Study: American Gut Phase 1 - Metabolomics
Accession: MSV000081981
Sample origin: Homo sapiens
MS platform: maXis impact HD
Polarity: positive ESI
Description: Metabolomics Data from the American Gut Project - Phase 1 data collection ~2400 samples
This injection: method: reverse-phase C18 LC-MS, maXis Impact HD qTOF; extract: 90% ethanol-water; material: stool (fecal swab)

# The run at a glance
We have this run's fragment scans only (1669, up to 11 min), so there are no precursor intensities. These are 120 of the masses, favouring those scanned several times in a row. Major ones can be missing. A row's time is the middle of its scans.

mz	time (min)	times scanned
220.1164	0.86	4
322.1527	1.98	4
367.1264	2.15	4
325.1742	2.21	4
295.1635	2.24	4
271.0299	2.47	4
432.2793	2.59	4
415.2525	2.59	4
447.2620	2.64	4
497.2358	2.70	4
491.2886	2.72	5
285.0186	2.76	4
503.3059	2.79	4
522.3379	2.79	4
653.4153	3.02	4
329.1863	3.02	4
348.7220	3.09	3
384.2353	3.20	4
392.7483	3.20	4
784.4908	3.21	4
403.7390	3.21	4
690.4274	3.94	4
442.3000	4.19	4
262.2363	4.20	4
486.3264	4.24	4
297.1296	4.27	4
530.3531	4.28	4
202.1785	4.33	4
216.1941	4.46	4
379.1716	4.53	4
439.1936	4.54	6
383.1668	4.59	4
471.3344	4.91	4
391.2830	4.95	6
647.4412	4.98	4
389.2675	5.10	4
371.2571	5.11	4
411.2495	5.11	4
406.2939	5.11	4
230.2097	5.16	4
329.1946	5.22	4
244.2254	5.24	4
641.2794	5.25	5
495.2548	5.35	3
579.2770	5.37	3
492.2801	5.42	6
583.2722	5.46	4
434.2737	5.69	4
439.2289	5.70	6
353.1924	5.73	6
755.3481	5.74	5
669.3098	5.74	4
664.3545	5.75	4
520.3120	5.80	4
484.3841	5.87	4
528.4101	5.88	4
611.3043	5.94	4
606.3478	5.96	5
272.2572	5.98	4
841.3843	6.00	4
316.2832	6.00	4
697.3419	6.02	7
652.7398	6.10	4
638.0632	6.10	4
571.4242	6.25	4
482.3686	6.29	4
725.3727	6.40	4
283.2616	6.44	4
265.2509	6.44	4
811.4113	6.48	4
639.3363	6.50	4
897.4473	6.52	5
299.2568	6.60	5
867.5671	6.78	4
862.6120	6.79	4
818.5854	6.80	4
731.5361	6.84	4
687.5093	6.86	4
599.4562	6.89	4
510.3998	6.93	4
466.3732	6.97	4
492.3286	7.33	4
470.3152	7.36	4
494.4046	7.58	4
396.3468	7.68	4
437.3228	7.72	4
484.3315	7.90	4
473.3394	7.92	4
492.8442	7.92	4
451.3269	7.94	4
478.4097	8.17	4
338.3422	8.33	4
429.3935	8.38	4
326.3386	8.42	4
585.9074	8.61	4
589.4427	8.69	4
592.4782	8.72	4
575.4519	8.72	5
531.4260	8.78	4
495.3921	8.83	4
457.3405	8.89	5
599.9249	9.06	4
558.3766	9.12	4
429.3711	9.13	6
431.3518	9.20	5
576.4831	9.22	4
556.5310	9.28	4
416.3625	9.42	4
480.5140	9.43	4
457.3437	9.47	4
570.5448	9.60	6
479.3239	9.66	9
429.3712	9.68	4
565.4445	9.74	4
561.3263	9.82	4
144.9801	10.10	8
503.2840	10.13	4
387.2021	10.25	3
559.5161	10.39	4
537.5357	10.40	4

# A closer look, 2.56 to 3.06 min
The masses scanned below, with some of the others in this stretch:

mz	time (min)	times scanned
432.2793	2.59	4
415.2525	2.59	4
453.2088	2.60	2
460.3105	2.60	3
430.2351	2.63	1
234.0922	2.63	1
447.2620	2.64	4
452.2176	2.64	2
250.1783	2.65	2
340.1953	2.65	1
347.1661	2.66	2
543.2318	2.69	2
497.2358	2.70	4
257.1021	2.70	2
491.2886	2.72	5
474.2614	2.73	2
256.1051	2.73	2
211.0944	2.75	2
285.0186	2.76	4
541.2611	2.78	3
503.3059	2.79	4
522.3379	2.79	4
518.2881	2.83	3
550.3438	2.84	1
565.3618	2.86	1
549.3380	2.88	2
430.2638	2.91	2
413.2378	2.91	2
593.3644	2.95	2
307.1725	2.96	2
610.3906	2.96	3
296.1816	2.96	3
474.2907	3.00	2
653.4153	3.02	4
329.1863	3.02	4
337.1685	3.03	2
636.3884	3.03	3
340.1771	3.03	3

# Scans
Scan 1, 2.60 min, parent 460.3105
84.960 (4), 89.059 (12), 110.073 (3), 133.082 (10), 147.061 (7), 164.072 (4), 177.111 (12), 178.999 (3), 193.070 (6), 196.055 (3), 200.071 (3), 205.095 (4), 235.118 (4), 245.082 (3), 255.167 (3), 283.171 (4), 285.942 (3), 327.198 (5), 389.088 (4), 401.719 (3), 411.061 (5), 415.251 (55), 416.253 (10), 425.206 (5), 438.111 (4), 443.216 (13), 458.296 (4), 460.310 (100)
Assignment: Precursor loses C2H7N to 415.251. Low-mass fragments fit 89.059 C4H9O2+. Often a marker: 89.059 (polyethylene glycol unit); isomers are possible. No formula scored well. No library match.

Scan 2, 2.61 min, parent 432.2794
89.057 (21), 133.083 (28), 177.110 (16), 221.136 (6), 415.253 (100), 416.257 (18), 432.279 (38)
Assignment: Tentatively Nonaethylene glycol, OCCOCCOCCOCCOCCOCCOCCOCCOCCO (C18H38O10, [M+NH4]+). Another ion of the same compound would help confirm this.
Annotated peaks: 432.279 C18H42NO10+ (precursor) | 415.253 C18H39O10+ loss of NH3

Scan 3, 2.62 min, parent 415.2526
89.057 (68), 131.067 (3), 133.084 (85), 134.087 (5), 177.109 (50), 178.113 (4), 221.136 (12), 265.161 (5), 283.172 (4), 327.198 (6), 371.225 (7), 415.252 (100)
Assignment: Elutes with scan 2, and together they fit one molecule, C18H38O10, as [M+NH4]+ there and [M+H]+ here. So this ion is probably C18H39O10+.

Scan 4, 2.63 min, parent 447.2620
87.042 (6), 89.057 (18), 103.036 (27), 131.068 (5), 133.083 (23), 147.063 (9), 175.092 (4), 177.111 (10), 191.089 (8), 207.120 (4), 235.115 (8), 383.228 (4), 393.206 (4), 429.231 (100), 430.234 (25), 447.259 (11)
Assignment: Tentative formulas, best first: C20H39N4O5S+, score 0.17. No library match.

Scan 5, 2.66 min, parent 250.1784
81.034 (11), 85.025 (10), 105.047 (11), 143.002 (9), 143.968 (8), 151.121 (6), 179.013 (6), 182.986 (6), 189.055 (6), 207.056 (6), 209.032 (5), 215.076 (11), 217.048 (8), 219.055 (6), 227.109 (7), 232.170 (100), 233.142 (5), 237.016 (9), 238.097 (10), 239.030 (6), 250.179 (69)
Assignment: Ion formula probably C15H24NO2+. This scan alone may not settle the call.
Annotated peaks: 250.179 C15H24NO2+ (precursor) | 232.170 C15H22NO+ loss of H2O | 81.034 C5H5O+ loss of C10H19NO

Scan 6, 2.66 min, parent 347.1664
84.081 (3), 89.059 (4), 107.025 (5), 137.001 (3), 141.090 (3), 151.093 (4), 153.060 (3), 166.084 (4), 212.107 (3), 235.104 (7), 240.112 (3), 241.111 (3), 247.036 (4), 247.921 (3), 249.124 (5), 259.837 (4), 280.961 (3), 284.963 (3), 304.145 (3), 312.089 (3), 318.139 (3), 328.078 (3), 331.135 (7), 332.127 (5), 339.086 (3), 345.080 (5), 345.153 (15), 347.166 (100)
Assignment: Low-mass fragments fit 89.059 C4H9O2+, 84.081 C5H10N+. Often a marker: 89.059 (polyethylene glycol unit), 84.081 (lysine or pipecolate immonium); isomers are possible. No formula scored well. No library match.

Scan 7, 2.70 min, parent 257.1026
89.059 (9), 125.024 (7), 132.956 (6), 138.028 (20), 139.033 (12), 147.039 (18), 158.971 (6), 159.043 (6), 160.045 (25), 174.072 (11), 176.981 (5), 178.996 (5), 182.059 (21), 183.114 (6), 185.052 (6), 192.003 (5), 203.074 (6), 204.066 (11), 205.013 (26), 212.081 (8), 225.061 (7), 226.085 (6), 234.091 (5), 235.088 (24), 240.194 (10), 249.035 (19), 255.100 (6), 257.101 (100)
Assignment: Precursor loses CH3NO to 212.081. Low-mass fragments fit 125.024 C6H5O3+, 89.059 C4H9O2+. Often a marker: 89.059 (polyethylene glycol unit); isomers are possible. No formula scored well. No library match.

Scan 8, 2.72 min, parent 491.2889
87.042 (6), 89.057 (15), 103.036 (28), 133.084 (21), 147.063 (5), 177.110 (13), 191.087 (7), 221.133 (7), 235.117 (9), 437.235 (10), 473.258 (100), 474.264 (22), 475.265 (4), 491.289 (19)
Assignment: Ion formula probably C28H44O5P+. This spectrum alone may not be enough to confirm it. Much of the strong signal is not assigned to this ion.

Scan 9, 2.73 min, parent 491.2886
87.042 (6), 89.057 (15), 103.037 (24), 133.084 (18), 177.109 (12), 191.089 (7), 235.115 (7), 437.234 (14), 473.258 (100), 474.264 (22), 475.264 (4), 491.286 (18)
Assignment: Ion formula probably C28H44O5P+. This spectrum alone may not be enough to confirm it. Much of the strong signal is not assigned to this ion.

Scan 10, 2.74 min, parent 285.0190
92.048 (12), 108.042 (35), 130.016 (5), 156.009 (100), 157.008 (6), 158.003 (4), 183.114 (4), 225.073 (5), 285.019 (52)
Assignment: [M+H]+ of C10H9ClN4O2S; probably Sulfaclozine, Nc1ccc(S(=O)(=O)Nc2cncc(Cl)n2)cc1 or a near isomer. Class: Benzene and substituted derivatives. This scan alone may not settle the call.
Annotated peaks: 285.019 C10H10ClN4O2S+ (precursor) | 130.016 C4H5ClN3+ loss of C6H5NO2S

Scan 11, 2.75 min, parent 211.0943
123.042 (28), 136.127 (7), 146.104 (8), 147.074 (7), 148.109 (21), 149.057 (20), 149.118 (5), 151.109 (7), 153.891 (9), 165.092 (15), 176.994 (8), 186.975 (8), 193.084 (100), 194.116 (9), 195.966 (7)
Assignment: Ion formula probably C9H16NaO4+. This spectrum alone may not be enough to confirm it.

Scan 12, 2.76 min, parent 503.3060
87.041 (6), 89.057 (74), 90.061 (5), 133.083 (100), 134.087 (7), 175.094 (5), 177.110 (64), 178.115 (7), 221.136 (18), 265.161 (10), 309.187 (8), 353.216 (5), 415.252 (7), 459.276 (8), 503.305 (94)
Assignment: The ion is C22H47O12+. This scan alone may not settle the call. Much of the strong signal is not assigned to this ion.

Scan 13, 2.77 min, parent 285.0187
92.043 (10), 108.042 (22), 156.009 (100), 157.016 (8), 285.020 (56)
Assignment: [M+H]+ of C10H9ClN4O2S; a weak lead is Sulfaclozine, Nc1ccc(S(=O)(=O)Nc2cncc(Cl)n2)cc1 or something close to it. Class: Benzene and substituted derivatives. This scan alone may not settle the call.
Annotated peaks: 285.020 C10H10ClN4O2S+ (precursor) | 157.016 C6H6ClN2O+ loss of C4H4N2OS | 108.042 C4H4N4+•

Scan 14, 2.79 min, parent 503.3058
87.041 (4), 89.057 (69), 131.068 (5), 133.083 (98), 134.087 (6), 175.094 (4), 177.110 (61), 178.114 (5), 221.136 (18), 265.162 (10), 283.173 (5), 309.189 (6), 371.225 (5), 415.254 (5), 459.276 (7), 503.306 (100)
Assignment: The ion is C22H47O12+. This scan alone may not settle the call. Much of the strong signal is not assigned to this ion.

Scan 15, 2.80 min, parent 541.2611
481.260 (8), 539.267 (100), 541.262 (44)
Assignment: Ion formula probably C22H46KO12+. Another ion of the same compound would help confirm this. Much of the strong signal is not assigned to this ion.

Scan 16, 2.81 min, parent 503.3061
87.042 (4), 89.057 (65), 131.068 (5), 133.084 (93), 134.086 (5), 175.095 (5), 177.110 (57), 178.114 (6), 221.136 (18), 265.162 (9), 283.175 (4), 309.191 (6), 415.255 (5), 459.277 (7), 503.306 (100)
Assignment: The ion is C22H47O12+. This scan alone may not settle the call. Much of the strong signal is not assigned to this ion.

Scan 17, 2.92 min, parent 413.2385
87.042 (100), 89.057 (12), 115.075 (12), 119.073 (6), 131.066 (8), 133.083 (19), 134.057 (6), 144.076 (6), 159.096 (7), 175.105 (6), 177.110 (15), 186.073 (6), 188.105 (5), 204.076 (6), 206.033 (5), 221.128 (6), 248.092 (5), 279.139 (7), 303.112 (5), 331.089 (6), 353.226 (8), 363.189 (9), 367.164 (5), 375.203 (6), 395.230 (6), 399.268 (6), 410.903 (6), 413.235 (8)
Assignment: The ion is C18H37O10+. Much of the strong signal is not assigned to this ion.

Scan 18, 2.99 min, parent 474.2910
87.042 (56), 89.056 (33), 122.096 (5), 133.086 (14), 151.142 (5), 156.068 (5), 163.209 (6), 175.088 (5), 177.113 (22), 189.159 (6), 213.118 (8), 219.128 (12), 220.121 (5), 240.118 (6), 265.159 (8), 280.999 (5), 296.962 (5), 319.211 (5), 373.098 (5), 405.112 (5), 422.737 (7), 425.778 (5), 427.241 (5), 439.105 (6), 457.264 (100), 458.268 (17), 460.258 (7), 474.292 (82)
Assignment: The ion is C20H44NO11+. This scan alone may not settle the call.

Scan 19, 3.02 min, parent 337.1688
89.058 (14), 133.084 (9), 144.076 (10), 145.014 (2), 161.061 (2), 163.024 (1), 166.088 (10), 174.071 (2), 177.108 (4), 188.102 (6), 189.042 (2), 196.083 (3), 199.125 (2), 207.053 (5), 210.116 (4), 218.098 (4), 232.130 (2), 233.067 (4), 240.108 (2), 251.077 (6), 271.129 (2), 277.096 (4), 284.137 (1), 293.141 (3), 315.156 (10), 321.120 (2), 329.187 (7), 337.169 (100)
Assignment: Low-mass fragments fit 144.076 C5H10N3O2+. No formula scored well. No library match.

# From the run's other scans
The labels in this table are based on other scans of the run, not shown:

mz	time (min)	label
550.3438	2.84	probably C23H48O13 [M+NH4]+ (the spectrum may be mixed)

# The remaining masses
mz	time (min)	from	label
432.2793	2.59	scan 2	tentatively Nonaethylene glycol, C18H38O10 [M+NH4]+, usually a lab contaminant
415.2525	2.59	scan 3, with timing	probably [M+H]+ of the molecule that gives 432.2793 (tentatively Nonaethylene glycol), usually a lab contaminant
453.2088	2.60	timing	probably [M+K]+ of the molecule that gives 432.2793 (tentatively Nonaethylene glycol), usually a lab contaminant
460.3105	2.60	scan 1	unlabelled
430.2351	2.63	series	likely an ethoxylated polymer, in a series 44.026 Da apart in neutral mass
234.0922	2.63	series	likely an ethoxylated polymer, in a series 44.026 Da apart in neutral mass
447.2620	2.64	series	likely an ethoxylated polymer, in a series 44.026 Da apart in neutral mass
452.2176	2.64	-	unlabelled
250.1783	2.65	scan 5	tentatively C15H24NO2+
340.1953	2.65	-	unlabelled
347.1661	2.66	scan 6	unlabelled
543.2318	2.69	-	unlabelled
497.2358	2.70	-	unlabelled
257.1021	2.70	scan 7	unlabelled
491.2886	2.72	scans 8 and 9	tentatively C28H44O5P+ (the spectrum may be mixed), in a PEG-type series, so probably a contaminant
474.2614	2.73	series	likely an ethoxylated polymer, in a series 44.026 Da apart in neutral mass
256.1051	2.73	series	likely an ethoxylated polymer, in a series 44.026 Da apart in neutral mass
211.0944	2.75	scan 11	tentatively C9H16NaO4+
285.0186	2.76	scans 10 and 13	likely Sulfaclozine or an isomer, C10H9ClN4O2S [M+H]+, often an added standard
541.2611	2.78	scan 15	tentatively C22H46KO12+ (the spectrum may be mixed)
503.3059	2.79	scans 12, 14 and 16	probably C22H47O12+ (the spectrum may be mixed)
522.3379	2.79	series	likely an ethoxylated polymer, in a series 44.026 Da apart in neutral mass
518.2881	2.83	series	likely an ethoxylated polymer, in a series 44.026 Da apart in neutral mass
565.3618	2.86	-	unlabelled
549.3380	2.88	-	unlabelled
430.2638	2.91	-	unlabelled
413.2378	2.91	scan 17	probably C18H37O10+ (the spectrum may be mixed)
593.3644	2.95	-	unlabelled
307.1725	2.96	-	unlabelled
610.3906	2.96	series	likely an ethoxylated polymer, in a series 44.026 Da apart in neutral mass
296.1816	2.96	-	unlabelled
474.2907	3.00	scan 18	probably C20H44NO11+
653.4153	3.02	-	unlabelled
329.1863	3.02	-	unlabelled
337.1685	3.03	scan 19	unlabelled
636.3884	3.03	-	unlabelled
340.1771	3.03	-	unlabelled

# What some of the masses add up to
- At 2.59 min, 3 masses probably come from one molecule, tentatively Nonaethylene glycol (C18H38O10), usually a lab contaminant: 432.2793 [M+NH4]+, 415.2525 [M+H]+ and 453.2088 [M+K]+.